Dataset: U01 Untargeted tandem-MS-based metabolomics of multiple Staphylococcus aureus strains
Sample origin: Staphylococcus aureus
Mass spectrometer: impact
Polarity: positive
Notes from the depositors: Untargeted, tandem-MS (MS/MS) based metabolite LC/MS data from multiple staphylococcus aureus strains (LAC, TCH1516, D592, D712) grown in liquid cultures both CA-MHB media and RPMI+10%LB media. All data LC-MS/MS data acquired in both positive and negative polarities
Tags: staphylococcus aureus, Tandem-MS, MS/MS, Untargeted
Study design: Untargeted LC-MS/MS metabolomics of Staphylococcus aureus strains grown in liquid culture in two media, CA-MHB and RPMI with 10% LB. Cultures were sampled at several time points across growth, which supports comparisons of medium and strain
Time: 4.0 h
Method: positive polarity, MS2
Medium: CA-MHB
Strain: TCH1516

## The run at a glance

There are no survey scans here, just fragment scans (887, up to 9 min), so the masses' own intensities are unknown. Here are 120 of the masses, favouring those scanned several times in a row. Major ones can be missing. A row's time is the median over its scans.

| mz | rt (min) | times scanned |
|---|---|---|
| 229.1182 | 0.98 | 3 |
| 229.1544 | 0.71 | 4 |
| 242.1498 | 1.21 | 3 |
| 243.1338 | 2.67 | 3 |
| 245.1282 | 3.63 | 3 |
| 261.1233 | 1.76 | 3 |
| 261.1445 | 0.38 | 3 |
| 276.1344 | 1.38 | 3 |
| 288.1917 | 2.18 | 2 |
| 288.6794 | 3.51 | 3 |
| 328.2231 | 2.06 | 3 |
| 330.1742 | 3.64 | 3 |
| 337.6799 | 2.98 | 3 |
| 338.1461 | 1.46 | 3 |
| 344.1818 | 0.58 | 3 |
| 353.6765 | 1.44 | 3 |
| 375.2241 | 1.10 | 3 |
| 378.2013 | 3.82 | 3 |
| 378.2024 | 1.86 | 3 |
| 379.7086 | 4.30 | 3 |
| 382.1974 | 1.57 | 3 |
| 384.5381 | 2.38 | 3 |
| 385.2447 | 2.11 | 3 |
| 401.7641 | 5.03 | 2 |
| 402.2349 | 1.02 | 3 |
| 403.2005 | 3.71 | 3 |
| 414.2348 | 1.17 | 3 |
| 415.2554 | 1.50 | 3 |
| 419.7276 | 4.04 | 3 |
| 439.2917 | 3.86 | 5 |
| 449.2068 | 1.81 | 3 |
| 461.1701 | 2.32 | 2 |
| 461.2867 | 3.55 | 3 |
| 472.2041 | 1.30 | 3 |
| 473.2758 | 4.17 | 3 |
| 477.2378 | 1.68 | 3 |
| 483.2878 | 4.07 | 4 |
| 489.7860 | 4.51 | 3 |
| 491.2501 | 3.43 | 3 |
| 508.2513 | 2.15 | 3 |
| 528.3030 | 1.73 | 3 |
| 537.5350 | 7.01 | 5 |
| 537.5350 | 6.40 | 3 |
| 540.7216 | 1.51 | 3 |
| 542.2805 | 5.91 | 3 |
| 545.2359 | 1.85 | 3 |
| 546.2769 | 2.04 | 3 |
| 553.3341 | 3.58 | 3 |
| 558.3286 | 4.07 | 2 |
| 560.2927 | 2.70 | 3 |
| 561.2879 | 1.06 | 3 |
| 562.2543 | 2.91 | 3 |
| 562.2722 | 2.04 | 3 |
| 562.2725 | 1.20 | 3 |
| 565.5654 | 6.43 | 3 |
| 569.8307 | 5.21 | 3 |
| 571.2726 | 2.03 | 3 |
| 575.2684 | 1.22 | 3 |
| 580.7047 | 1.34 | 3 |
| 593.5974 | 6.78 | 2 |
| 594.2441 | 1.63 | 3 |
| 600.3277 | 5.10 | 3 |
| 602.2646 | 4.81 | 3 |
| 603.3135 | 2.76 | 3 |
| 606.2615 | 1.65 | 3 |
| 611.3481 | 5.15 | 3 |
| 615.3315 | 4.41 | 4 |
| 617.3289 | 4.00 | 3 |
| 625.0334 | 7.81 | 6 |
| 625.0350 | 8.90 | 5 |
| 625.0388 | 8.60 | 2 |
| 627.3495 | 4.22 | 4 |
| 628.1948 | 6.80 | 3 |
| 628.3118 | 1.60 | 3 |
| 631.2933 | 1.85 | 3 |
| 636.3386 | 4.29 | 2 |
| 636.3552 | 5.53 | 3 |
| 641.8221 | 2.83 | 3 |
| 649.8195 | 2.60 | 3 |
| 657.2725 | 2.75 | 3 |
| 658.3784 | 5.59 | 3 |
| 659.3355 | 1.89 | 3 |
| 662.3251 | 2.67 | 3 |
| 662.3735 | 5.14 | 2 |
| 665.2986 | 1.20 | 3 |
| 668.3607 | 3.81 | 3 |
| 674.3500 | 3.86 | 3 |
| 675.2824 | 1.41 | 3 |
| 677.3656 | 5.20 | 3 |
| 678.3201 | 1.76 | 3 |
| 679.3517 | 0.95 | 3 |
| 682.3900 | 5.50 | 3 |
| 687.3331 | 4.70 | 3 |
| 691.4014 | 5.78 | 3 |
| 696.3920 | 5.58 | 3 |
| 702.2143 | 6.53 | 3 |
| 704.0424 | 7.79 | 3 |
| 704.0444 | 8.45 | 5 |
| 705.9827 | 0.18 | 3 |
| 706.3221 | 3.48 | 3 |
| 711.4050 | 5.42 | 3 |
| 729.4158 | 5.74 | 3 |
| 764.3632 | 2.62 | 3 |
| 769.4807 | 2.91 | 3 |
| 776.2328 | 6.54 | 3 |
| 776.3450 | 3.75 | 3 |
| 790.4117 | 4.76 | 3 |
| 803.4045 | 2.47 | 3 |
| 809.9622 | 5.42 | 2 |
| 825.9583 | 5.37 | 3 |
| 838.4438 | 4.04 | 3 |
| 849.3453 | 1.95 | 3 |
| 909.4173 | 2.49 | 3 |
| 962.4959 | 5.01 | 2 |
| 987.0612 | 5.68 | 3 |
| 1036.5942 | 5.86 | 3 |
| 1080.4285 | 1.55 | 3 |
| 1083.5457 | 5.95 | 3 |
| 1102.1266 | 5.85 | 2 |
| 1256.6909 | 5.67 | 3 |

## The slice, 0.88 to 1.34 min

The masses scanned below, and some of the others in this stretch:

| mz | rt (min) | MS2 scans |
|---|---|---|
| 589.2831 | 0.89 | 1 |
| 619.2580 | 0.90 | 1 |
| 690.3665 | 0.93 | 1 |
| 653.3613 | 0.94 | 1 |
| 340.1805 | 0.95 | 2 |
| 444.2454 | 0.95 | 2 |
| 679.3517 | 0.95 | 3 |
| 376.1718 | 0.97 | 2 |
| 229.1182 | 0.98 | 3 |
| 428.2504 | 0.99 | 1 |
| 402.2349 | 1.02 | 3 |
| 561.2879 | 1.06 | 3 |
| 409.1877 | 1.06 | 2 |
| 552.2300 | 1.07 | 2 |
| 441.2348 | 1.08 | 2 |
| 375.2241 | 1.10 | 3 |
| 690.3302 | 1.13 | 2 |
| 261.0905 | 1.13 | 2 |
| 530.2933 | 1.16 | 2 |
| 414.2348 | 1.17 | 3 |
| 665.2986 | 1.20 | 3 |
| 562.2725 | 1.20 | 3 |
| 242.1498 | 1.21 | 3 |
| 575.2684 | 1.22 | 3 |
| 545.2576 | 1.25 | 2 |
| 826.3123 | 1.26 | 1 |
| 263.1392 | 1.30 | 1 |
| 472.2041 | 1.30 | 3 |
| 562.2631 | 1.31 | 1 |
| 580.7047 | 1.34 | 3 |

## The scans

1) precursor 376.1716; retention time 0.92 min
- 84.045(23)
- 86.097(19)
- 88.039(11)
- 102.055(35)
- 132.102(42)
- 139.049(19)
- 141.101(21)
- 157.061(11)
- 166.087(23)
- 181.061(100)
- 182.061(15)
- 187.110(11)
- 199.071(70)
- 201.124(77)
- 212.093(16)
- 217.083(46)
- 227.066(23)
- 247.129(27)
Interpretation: Tentatively Glu-Asp-Leu, CC(C)CC(NC(=O)C(CC(=O)O)NC(=O)C(N)CCC(=O)O)C(=O)O or a related isomer (C15H25N3O8, [M+H]+). Estimated probability 0.50. Class: Polypeptides.
Candidates for C15H25N3O8 [M+H]+, with the chance of each: Glu-Asp-Leu, CC(C)CC(NC(=O)C(CC(=O)O)NC(=O)C(N)CCC(=O)O)C(=O)O (0.18) | Glu-Asp-Ile, CCC(C)C(NC(=O)C(CC(=O)O)NC(=O)C(N)CCC(=O)O)C(=O)O (0.08) | not listed (0.74)
Peak formulas, by exact mass: m/z 247.129 C10H19N2O5+ | m/z 227.066 C9H11N2O5+ | m/z 201.124 C9H17N2O3+ | m/z 199.071 C8H11N2O4+ | m/z 187.110 C13H15O+ | m/z 181.061 C8H9N2O3+ | m/z 157.061 C6H9N2O3+ | m/z 141.101 C7H13N2O+ | m/z 139.049 C6H7N2O2+ | m/z 132.102 C6H14NO2+ | m/z 102.055 C4H8NO2+ | m/z 88.039 C3H6NO2+ | m/z 86.097 C5H12N+ | m/z 84.045 C4H6NO+

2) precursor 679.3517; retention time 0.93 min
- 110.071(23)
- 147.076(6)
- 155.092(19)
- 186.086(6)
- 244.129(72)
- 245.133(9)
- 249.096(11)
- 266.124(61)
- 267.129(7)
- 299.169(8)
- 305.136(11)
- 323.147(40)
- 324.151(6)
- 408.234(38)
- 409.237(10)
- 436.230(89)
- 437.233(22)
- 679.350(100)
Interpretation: C29H47N10O9+; most likely C29H46N10O9 as [M+H]+. No structure assigned. Estimated probability 0.99. Class: Polypeptides.
Candidates for C29H46N10O9 [M+H]+, with the chance of each: CC(C)CC(NC(=O)CNC(=O)C(CCC(N)=O)NC(=O)C(N)Cc1cnc[nH]1)C(=O)N1CCCC1C(=O)NC(CCC(N)=O)C(=O)O (0.46) | CCC(C)C(NC(=O)CNC(=O)C(CCC(N)=O)NC(=O)C(N)Cc1cnc[nH]1)C(=O)N1CCCC1C(=O)NC(CCC(N)=O)C(=O)O (in silico) (0.05) | not listed (0.49)
Peak formulas, by exact mass: m/z 679.350 precursor | m/z 186.086 C7H12N3O3+ | m/z 155.092 C6H11N4O+ | m/z 147.076 C5H11N2O3+ | m/z 110.071 C5H8N3+

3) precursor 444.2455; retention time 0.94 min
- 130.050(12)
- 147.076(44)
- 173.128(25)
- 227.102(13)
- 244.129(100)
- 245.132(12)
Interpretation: C19H34N5O7+; most likely C19H33N5O7 as [M+H]+. No structure assigned. Estimated probability 1.00.
Candidates for C19H33N5O7 [M+H]+, with the chance of each: CCC(C)C(NC(=O)C(N)CO)C(=O)N1CCCC1C(=O)NC(CCC(N)=O)C(=O)O (in silico) (0.13) | CC(C)CC(NC(=O)C(N)CO)C(=O)N1CCCC1C(=O)NC(CCC(N)=O)C(=O)O (in silico) (0.06) | not listed (0.81)
Peak formulas, by exact mass: m/z 244.129 C10H18N3O4+ | m/z 227.102 C10H15N2O4+ | m/z 173.128 C8H17N2O2+ | m/z 147.076 C5H11N2O3+ | m/z 130.050 C5H8NO3+

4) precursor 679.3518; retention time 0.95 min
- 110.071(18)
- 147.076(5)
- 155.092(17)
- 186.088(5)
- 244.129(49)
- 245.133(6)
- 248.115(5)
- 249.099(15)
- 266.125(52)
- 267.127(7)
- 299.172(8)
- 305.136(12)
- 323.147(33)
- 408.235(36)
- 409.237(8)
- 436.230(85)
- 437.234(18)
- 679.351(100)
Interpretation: C29H47N10O9+; most likely C29H46N10O9 as [M+H]+. No structure assigned. Estimated probability 0.99. Class: Polypeptides.
Candidates for C29H46N10O9 [M+H]+, with the chance of each: CC(C)CC(NC(=O)CNC(=O)C(CCC(N)=O)NC(=O)C(N)Cc1cnc[nH]1)C(=O)N1CCCC1C(=O)NC(CCC(N)=O)C(=O)O (0.46) | CCC(C)C(NC(=O)CNC(=O)C(CCC(N)=O)NC(=O)C(N)Cc1cnc[nH]1)C(=O)N1CCCC1C(=O)NC(CCC(N)=O)C(=O)O (in silico) (0.05) | not listed (0.49)
Peak formulas, by exact mass: m/z 679.351 precursor | m/z 266.125 C11H16N5O3+ | m/z 155.092 C6H11N4O+ | m/z 147.076 C5H11N2O3+ | m/z 110.071 C5H8N3+

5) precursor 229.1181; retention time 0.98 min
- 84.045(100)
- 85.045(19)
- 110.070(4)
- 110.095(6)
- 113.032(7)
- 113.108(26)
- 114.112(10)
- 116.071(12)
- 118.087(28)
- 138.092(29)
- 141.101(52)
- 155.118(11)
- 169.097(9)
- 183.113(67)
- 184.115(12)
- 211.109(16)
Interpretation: Composition C10H17N2O4+; not identified further. Estimated probability 1.00.
Candidates for C10H16N2O4 [M+H]+, with the chance of each: 3-(3,6-dioxo-5-propan-2-ylpiperazin-2-yl)propanoic acid, CC(C)C1NC(=O)C(CCC(=O)O)NC1=O (0.19) | Pyroglutamylvaline, CC(C)C(NC(=O)C1CCC(=O)N1)C(=O)O (0.13) | not listed (0.68)
Peak formulas, by exact mass: m/z 183.113 C9H15N2O2+ (CH2O2 lost) | m/z 169.097 C8H13N2O2+ (C2H4O2 lost) | m/z 155.118 C8H15N2O+ (C2H2O3 lost) | m/z 141.101 C7H13N2O+ (C3H4O3 lost) | m/z 138.092 C8H12NO+ (C2H5NO3 lost) | m/z 118.087 C5H12NO2+ | m/z 113.108 C6H13N2+ | m/z 110.095 C7H12N+ | m/z 84.045 C4H6NO+

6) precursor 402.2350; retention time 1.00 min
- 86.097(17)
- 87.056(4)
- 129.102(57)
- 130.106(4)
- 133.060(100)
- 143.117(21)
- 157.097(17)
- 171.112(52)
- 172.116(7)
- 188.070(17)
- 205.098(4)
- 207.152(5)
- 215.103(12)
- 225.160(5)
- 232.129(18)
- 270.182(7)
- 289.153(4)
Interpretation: C17H32N5O6+; most likely C17H31N5O6 as [M+H]+. No structure assigned. Estimated probability 0.99. Class: Polypeptides.
Peak formulas, by exact mass: m/z 289.153 C16H21N2O3+ | m/z 232.129 C9H18N3O4+ | m/z 225.160 C12H21N2O2+ | m/z 215.103 C9H15N2O4+ | m/z 188.070 C11H10NO2+ | m/z 171.112 C8H15N2O2+ | m/z 157.097 C7H13N2O2+ | m/z 143.117 C7H15N2O+ | m/z 133.060 C4H9N2O3+ | m/z 129.102 C6H13N2O+ | m/z 87.056 C3H7N2O+ | m/z 86.097 C5H12N+

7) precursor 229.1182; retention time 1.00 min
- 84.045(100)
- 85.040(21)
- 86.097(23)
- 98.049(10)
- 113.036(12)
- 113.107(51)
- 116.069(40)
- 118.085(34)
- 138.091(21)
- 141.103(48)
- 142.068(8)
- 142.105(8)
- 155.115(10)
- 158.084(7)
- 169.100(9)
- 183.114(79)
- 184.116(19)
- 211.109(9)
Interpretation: Composition C10H17N2O4+; not identified further. Estimated probability 1.00. Class: Carboxylic acids and derivatives.
Candidates for C10H16N2O4 [M+H]+, with the chance of each: 3-(3,6-dioxo-5-propan-2-ylpiperazin-2-yl)propanoic acid, CC(C)C1NC(=O)C(CCC(=O)O)NC1=O (0.19) | Pyroglutamylvaline, CC(C)C(NC(=O)C1CCC(=O)N1)C(=O)O (0.13) | not listed (0.68)
Peak formulas, by exact mass: m/z 141.103 C7H13N2O+ (C3H4O3 lost) | m/z 138.091 C8H12NO+ (C2H5NO3 lost) | m/z 118.085 C5H12NO2+ | m/z 116.069 C5H10NO2+ | m/z 113.107 C6H13N2+ | m/z 86.097 C5H12N+ | m/z 85.040 C3H5N2O+ | m/z 84.045 C4H6NO+

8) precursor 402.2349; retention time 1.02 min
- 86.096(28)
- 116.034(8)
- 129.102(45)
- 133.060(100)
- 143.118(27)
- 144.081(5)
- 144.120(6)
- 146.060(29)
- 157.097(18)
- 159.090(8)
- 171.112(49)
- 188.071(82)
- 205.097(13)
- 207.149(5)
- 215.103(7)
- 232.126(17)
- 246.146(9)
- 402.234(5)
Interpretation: C17H32N5O6+; most likely C17H31N5O6 as [M+H]+. No structure assigned. Estimated probability 0.99. Class: Polypeptides.
Peak formulas, by exact mass: m/z 402.234 precursor | m/z 246.146 C15H20NO2+ | m/z 232.126 C9H18N3O4+ | m/z 215.103 C9H15N2O4+ | m/z 207.149 C12H19N2O+ | m/z 205.097 C11H13N2O2+ | m/z 188.071 C11H10NO2+ | m/z 171.112 C8H15N2O2+ | m/z 159.090 C10H11N2+ | m/z 157.097 C7H13N2O2+ | m/z 146.060 C9H8NO+ | m/z 144.081 C10H10N+ | m/z 143.118 C7H15N2O+ | m/z 133.060 C4H9N2O3+ | m/z 129.102 C6H13N2O+ | m/z 116.034 C4H6NO3+ | m/z 86.096 C5H12N+

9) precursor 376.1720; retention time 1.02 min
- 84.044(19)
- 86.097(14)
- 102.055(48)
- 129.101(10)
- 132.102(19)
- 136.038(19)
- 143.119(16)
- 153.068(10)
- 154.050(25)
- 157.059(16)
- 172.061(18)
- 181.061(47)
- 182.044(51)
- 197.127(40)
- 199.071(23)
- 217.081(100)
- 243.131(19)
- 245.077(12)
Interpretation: C15H26N3O8+; most likely C15H25N3O8 as [M+H]+. No structure assigned. Estimated probability 0.94.
Candidates for C15H25N3O8 [M+H]+, with the chance of each: Asp-Glu-Leu, CC(C)CC(NC(=O)C(CCC(=O)O)NC(=O)C(N)CC(=O)O)C(=O)O (0.10) | Asp-Glu-Ile, CCC(C)C(NC(=O)C(CCC(=O)O)NC(=O)C(N)CC(=O)O)C(=O)O (0.07) | Glu-Asp-Ile, CCC(C)C(NC(=O)C(CC(=O)O)NC(=O)C(N)CCC(=O)O)C(=O)O (0.04) | not listed (0.79)
Peak formulas, by exact mass: m/z 245.077 C9H13N2O6+ | m/z 243.131 C11H19N2O4+ | m/z 217.081 C8H13N2O5+ | m/z 199.071 C8H11N2O4+ | m/z 197.127 C10H17N2O2+ | m/z 182.044 C8H8NO4+ | m/z 181.061 C8H9N2O3+ | m/z 172.061 C7H10NO4+ | m/z 157.059 C6H9N2O3+ | m/z 154.050 C7H8NO3+ | m/z 153.068 C12H9+ | m/z 136.038 C7H6NO2+ | m/z 132.102 C6H14NO2+ | m/z 129.101 C6H13N2O+ | m/z 102.055 C4H8NO2+ | m/z 86.097 C5H12N+ | m/z 84.044 C4H6NO+

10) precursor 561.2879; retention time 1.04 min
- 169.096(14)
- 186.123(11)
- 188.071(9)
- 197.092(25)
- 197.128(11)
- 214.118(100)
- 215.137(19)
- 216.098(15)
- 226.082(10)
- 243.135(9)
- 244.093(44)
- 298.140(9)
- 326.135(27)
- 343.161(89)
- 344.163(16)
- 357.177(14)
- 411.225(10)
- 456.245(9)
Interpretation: C23H41N6O10+; most likely C23H40N6O10 as [M+H]+. No structure assigned. Estimated probability 1.00.
Candidates for C23H40N6O10 [M+H]+, with the chance of each: CCC(C)C(NC(=O)C(CCC(=O)O)NC(=O)C(CC(N)=O)NC(=O)C(N)C(C)C)C(=O)NC(CO)C(=O)O (in silico) (0.15) | not listed (0.85)
Peak formulas, by exact mass: m/z 456.245 C20H34N5O7+ | m/z 326.135 C14H20N3O6+ | m/z 215.137 C10H19N2O3+ | m/z 214.118 C9H16N3O3+ | m/z 197.128 C10H17N2O2+ | m/z 197.092 C9H13N2O3+ | m/z 188.071 C11H10NO2+ | m/z 186.123 C8H16N3O2+ | m/z 169.096 C8H13N2O2+

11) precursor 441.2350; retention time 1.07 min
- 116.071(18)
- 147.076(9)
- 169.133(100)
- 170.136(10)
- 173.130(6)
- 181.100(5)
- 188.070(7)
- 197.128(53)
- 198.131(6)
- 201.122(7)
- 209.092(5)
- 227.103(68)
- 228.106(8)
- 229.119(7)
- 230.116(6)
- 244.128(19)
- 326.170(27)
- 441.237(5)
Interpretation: C20H33N4O7+; most likely C20H32N4O7 as [M+H]+. No structure assigned. Estimated probability 0.97.
Candidates for C20H32N4O7 [M+H]+, with the chance of each: CC(C)C(NC(=O)C1CCCN1)C(=O)NC(CCC(=O)O)C(=O)N1CCCC1C(=O)O (in silico) (0.22) | not listed (0.78)
Peak formulas, by exact mass: m/z 441.237 precursor | m/z 326.170 C15H24N3O5+ | m/z 244.128 C10H18N3O4+ | m/z 230.116 C14H16NO2+ | m/z 229.119 C10H17N2O4+ | m/z 227.103 C10H15N2O4+ | m/z 209.092 C10H13N2O3+ | m/z 201.122 C9H17N2O3+ | m/z 197.128 C10H17N2O2+ | m/z 188.070 C11H10NO2+ | m/z 181.100 C14H13+ | m/z 169.133 C9H17N2O+ | m/z 147.076 C5H11N2O3+ | m/z 116.071 C5H10NO2+

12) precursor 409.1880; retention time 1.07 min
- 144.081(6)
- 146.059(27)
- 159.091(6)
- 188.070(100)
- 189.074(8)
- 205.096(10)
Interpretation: Composition C22H25N4O4+; not identified further. Estimated probability 0.99. Class: Indoles and derivatives.
Peak formulas, by exact mass: m/z 205.096 C11H13N2O2+ | m/z 188.070 C11H10NO2+ | m/z 159.091 C10H11N2+ | m/z 146.059 C9H8NO+ | m/z 144.081 C10H10N+

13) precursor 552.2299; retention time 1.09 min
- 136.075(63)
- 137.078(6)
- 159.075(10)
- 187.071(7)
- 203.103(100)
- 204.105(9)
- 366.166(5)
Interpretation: Tentatively CC(NC(=O)C(N)CC(=O)O)C(=O)NC(Cc1ccc(O)cc1)C(=O)N1CCCC1C(=O)NC(CO)C(=O)O or a related isomer (C24H33N5O10, [M+H]+). Estimated probability 0.55.
Peak formulas, by exact mass: m/z 203.103 C8H15N2O4+ | m/z 187.071 C7H11N2O4+ | m/z 159.075 C6H11N2O3+ | m/z 136.075 C8H10NO+

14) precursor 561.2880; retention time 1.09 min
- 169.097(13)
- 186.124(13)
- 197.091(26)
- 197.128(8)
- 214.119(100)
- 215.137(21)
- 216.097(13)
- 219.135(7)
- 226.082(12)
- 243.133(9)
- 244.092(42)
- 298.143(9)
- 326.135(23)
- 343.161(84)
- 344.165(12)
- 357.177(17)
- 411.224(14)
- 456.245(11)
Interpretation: C23H41N6O10+; most likely C23H40N6O10 as [M+H]+. No structure assigned. Estimated probability 1.00. Class: Carboxylic acids and derivatives.
Candidates for C23H40N6O10 [M+H]+, with the chance of each: CCC(C)C(NC(=O)C(CCC(=O)O)NC(=O)C(CC(N)=O)NC(=O)C(N)C(C)C)C(=O)NC(CO)C(=O)O (in silico) (0.15) | not listed (0.85)
Peak formulas, by exact mass: m/z 456.245 C20H34N5O7+ | m/z 326.135 C14H20N3O6+ | m/z 298.143 C18H20NO3+ | m/z 244.092 C9H14N3O5+ | m/z 216.097 C8H14N3O4+ | m/z 215.137 C10H19N2O3+ | m/z 197.128 C10H17N2O2+ | m/z 197.091 C9H13N2O3+ | m/z 186.124 C8H16N3O2+ | m/z 169.097 C8H13N2O2+

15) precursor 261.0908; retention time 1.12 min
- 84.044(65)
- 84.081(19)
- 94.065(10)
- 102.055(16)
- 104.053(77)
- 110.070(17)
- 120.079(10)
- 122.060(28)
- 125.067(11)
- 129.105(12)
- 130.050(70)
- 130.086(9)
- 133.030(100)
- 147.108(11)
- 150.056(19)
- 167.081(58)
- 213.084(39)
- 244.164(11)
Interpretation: C10H17N2O4S+; most likely C10H16N2O4S as [M+H]+. No structure assigned. Estimated probability 0.82.
Candidates for C10H16N2O4S [M+H]+, with the chance of each: PyroGlu-Met, CSCCC(NC(=O)C1CCC(=O)N1)C(=O)O (0.37) | not listed (0.63)
Peak formulas, by exact mass: m/z 213.084 C9H13N2O4+ (CH4S lost) | m/z 167.081 C8H11N2O2+ (C2H6O2S lost) | m/z 133.030 C5H9O2S+ | m/z 130.086 C6H12NO2+ | m/z 130.050 C5H8NO3+ | m/z 122.060 C7H8NO+ | m/z 120.079 C8H10N+ | m/z 104.053 C4H10NS+ | m/z 102.055 C4H8NO2+ | m/z 94.065 C6H8N+ | m/z 84.081 C5H10N+ | m/z 84.044 C4H6NO+

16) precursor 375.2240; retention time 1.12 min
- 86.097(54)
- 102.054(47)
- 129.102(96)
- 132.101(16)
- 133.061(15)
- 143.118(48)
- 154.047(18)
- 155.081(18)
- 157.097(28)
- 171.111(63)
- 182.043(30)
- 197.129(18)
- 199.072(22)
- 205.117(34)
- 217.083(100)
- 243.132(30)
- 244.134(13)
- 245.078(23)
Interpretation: C16H31N4O6+; most likely C16H30N4O6 as [M+H]+. No structure assigned. Estimated probability 0.79.
Peak formulas, by exact mass: m/z 243.132 C11H19N2O4+ | m/z 205.117 C8H17N2O4+ | m/z 199.072 C8H11N2O4+ | m/z 197.129 C10H17N2O2+ | m/z 182.043 C8H8NO4+ | m/z 171.111 C8H15N2O2+ | m/z 157.097 C7H13N2O2+ | m/z 155.081 C7H11N2O2+ | m/z 143.118 C7H15N2O+ | m/z 133.061 C4H9N2O3+ | m/z 132.101 C6H14NO2+ | m/z 129.102 C6H13N2O+ | m/z 102.054 C4H8NO2+ | m/z 86.097 C5H12N+

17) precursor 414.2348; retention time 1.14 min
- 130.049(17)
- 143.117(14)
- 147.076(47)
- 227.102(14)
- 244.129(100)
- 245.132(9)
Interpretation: C18H32N5O6+; most likely C18H31N5O6 as [M+H]+. No structure assigned. Estimated probability 1.00.
Candidates for C18H31N5O6 [M+H]+, with the chance of each: CCC(C)C(NC(=O)CN)C(=O)N1CCCC1C(=O)NC(CCC(N)=O)C(=O)O (in silico) (0.11) | CC(C)CC(NC(=O)CN)C(=O)N1CCCC1C(=O)NC(CCC(N)=O)C(=O)O (in silico) (0.05) | not listed (0.84)
Peak formulas, by exact mass: m/z 244.129 C10H18N3O4+ | m/z 227.102 C10H15N2O4+ | m/z 147.076 C5H11N2O3+ | m/z 143.117 C7H15N2O+ | m/z 130.049 C5H8NO3+

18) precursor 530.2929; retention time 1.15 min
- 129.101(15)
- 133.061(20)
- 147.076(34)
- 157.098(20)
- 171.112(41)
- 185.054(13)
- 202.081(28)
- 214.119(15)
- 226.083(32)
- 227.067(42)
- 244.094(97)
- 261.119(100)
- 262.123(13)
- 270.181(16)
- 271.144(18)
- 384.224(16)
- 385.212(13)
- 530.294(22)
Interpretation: Tentatively CCC(C)C(N)C(=O)NCC(=O)NC(C(=O)NC(CC(N)=O)C(=O)NC(CCC(N)=O)C(=O)O)C(C)C or a related isomer (C22H39N7O8, [M+H]+). Estimated probability 0.51.
Candidates for C22H39N7O8 [M+H]+, with the chance of each: CCC(C)C(N)C(=O)NCC(=O)NC(C(=O)NC(CC(N)=O)C(=O)NC(CCC(N)=O)C(=O)O)C(C)C (0.14) | CC(C)CC(N)C(=O)NCC(=O)NC(C(=O)NC(CC(N)=O)C(=O)NC(CCC(N)=O)C(=O)O)C(C)C (in silico) (0.03) | not listed (0.83)
Peak formulas, by exact mass: m/z 530.294 precursor | m/z 384.224 C17H30N5O5+ | m/z 271.144 C16H19N2O2+ | m/z 270.181 C13H24N3O3+ | m/z 261.119 C9H17N4O5+ | m/z 185.054 C7H9N2O4+ | m/z 171.112 C8H15N2O2+ | m/z 157.098 C7H13N2O2+ | m/z 147.076 C5H11N2O3+ | m/z 133.061 C4H9N2O3+ | m/z 129.101 C6H13N2O+

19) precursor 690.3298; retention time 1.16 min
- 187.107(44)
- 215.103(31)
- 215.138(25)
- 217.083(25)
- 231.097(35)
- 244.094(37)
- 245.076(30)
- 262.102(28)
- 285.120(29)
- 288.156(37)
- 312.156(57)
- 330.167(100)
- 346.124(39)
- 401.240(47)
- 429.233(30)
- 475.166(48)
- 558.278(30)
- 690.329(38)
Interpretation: C28H48N7O13+; most likely C28H47N7O13 as [M+H]+. No structure assigned. Estimated probability 0.81.
Peak formulas, by exact mass: m/z 690.329 precursor | m/z 475.166 C18H27N4O11+ | m/z 215.138 C10H19N2O3+ | m/z 187.107 C8H15N2O3+

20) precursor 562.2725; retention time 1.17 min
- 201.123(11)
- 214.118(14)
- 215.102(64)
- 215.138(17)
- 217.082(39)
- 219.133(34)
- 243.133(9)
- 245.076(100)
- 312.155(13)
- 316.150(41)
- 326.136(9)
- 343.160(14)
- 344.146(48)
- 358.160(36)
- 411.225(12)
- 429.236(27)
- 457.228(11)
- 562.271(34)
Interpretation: C23H40N5O11+; most likely C23H39N5O11 as [M+H]+. No structure assigned. Estimated probability 0.91.
Peak formulas, by exact mass: m/z 562.271 precursor | m/z 457.228 C20H33N4O8+ | m/z 358.160 C15H24N3O7+ | m/z 344.146 C14H22N3O7+ | m/z 326.136 C14H20N3O6+ | m/z 316.150 C13H22N3O6+ | m/z 312.155 C14H22N3O5+ | m/z 245.076 C9H13N2O6+ | m/z 243.133 C11H19N2O4+ | m/z 219.133 C9H19N2O4+ | m/z 217.082 C8H13N2O5+ | m/z 215.138 C10H19N2O3+ | m/z 215.102 C9H15N2O4+ | m/z 214.118 C9H16N3O3+ | m/z 201.123 C9H17N2O3+

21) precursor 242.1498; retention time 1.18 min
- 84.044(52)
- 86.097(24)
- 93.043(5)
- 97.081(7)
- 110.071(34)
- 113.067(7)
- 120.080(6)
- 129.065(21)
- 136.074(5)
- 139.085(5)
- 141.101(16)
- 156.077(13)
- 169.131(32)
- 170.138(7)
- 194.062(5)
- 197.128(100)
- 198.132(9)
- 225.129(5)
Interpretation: C11H20N3O3+; most likely C11H19N3O3 as [M+H]+. No structure assigned. Estimated probability 0.94. Class: Carboxylic acids and derivatives.
Candidates for C11H19N3O3 [M+H]+, with the chance of each: CC(C)CC1NC(=O)C(CCC(N)=O)NC1=O (0.51) | 3-(5-butan-2-yl-3,6-dioxopiperazin-2-yl)propanamide, CCC(C)C1NC(=O)C(CCC(N)=O)NC1=O (in silico) (0.04) | not listed (0.45)
Peak formulas, by exact mass: m/z 197.128 C10H17N2O2+ (CH3NO lost) | m/z 169.131 C9H17N2O+ (C2H3NO2 lost) | m/z 141.101 C7H13N2O+ | m/z 139.085 C7H11N2O+ | m/z 136.074 C8H10NO+ | m/z 129.065 C5H9N2O2+ | m/z 120.080 C8H10N+ | m/z 110.071 C5H8N3+ | m/z 93.043 C5H5N2+ | m/z 86.097 C5H12N+ | m/z 84.044 C4H6NO+

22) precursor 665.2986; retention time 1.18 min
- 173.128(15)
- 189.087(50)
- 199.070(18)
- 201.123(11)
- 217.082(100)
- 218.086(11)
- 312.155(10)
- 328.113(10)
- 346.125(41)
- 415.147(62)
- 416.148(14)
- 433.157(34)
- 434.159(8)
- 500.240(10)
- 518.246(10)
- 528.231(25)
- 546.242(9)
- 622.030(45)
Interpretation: C26H45N6O14+; most likely C26H44N6O14 as [M+H]+. No structure assigned. Estimated probability 0.94. Class: Polypeptides.
Peak formulas, by exact mass: m/z 500.240 C19H38N3O12+ | m/z 433.157 C16H25N4O10+ | m/z 415.147 C16H23N4O9+ | m/z 328.113 C13H18N3O7+ | m/z 312.155 C14H22N3O5+ | m/z 201.123 C9H17N2O3+ | m/z 173.128 C8H17N2O2+

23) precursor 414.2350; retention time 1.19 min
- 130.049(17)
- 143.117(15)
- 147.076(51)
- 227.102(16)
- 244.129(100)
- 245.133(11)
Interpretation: C18H32N5O6+; most likely C18H31N5O6 as [M+H]+. No structure assigned. Estimated probability 1.00. Class: Polypeptides.
Candidates for C18H31N5O6 [M+H]+, with the chance of each: CCC(C)C(NC(=O)CN)C(=O)N1CCCC1C(=O)NC(CCC(N)=O)C(=O)O (in silico) (0.11) | CC(C)CC(NC(=O)CN)C(=O)N1CCCC1C(=O)NC(CCC(N)=O)C(=O)O (in silico) (0.05) | not listed (0.84)
Peak formulas, by exact mass: m/z 244.129 C10H18N3O4+ | m/z 227.102 C10H15N2O4+ | m/z 147.076 C5H11N2O3+ | m/z 143.117 C7H15N2O+ | m/z 130.049 C5H8NO3+

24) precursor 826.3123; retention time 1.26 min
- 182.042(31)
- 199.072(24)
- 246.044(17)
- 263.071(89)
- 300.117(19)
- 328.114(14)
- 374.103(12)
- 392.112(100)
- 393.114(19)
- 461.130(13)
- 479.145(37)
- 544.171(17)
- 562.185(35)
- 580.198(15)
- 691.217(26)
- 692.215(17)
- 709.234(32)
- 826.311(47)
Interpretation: C31H52N7O17S+; most likely C31H51N7O17S as [M+H]+. No structure assigned. Estimated probability 0.75.
Candidates for C31H51N7O17S [M+H]+, with the chance of each: CC(C)C(NC(=O)C(CCC(=O)O)NC(=O)C(NC(=O)C(CO)NC(=O)C(CCC(=O)O)NC(=O)C(CCS(C)=O)NC(=O)C(N)CC(=O)O)C(C)O)C(=O)O (in silico) (0.10) | not listed (0.90)
Peak formulas, by exact mass: m/z 826.311 precursor | m/z 691.217 C26H39N6O14S+

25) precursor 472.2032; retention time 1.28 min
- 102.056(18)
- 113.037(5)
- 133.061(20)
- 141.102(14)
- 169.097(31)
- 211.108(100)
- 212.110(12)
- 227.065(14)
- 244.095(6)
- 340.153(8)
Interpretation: Best ion formula, uncertain: C19H30N5O9+. Estimated probability 0.59.
Peak formulas, by exact mass: m/z 244.095 C14H14NO3+ | m/z 227.065 C9H11N2O5+ | m/z 211.108 C10H15N2O3+ | m/z 169.097 C8H13N2O2+ | m/z 141.102 C7H13N2O+ | m/z 133.061 C4H9N2O3+ | m/z 113.037 C9H5+

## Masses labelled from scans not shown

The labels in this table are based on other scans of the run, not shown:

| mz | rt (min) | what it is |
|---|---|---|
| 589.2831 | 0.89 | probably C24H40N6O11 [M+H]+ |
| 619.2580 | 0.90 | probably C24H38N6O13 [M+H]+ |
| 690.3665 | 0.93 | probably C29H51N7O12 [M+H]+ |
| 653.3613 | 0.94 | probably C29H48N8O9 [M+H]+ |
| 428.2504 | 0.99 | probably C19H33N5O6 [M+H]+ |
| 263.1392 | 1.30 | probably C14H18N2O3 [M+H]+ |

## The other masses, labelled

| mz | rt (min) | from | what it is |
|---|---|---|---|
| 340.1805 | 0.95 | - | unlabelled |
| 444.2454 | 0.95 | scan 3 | probably C19H33N5O7 [M+H]+ |
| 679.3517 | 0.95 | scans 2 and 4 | probably C29H46N10O9 [M+H]+ |
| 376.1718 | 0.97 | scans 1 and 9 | tentatively Glu-Asp-Leu or an isomer, C15H25N3O8 [M+H]+ |
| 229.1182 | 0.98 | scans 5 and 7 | C10H17N2O4+ |
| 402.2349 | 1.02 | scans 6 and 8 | probably C17H31N5O6 [M+H]+ |
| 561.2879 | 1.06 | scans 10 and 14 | probably C23H40N6O10 [M+H]+ |
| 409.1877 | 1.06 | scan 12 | C22H25N4O4+ |
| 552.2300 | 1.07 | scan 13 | tentatively CC(NC(=O)C(N)CC(=O)O)C(=O)NC(Cc1ccc(O)cc1)C(=O)N1CCCC1C(=O)NC(CO)C(=O)O or an isomer, C24H33N5O10 [M+H]+ |
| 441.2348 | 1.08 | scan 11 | probably C20H32N4O7 [M+H]+ |
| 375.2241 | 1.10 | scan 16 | probably C16H30N4O6 [M+H]+ |
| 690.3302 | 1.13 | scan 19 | probably C28H47N7O13 [M+H]+ |
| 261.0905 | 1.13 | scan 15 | probably C10H16N2O4S [M+H]+ |
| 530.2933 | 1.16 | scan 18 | tentatively CCC(C)C(N)C(=O)NCC(=O)NC(C(=O)NC(CC(N)=O)C(=O)NC(CCC(N)=O)C(=O)O)C(C)C or an isomer, C22H39N7O8 [M+H]+ |
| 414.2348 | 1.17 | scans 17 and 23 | probably C18H31N5O6 [M+H]+ |
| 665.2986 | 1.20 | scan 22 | probably C26H44N6O14 [M+H]+ |
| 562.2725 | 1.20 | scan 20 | probably C23H39N5O11 [M+H]+ |
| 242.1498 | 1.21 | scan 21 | probably C11H19N3O3 [M+H]+ |
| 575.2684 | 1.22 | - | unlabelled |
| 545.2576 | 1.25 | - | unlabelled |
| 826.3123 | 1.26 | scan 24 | probably C31H51N7O17S [M+H]+ |
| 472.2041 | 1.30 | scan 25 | tentatively C19H30N5O9+ |
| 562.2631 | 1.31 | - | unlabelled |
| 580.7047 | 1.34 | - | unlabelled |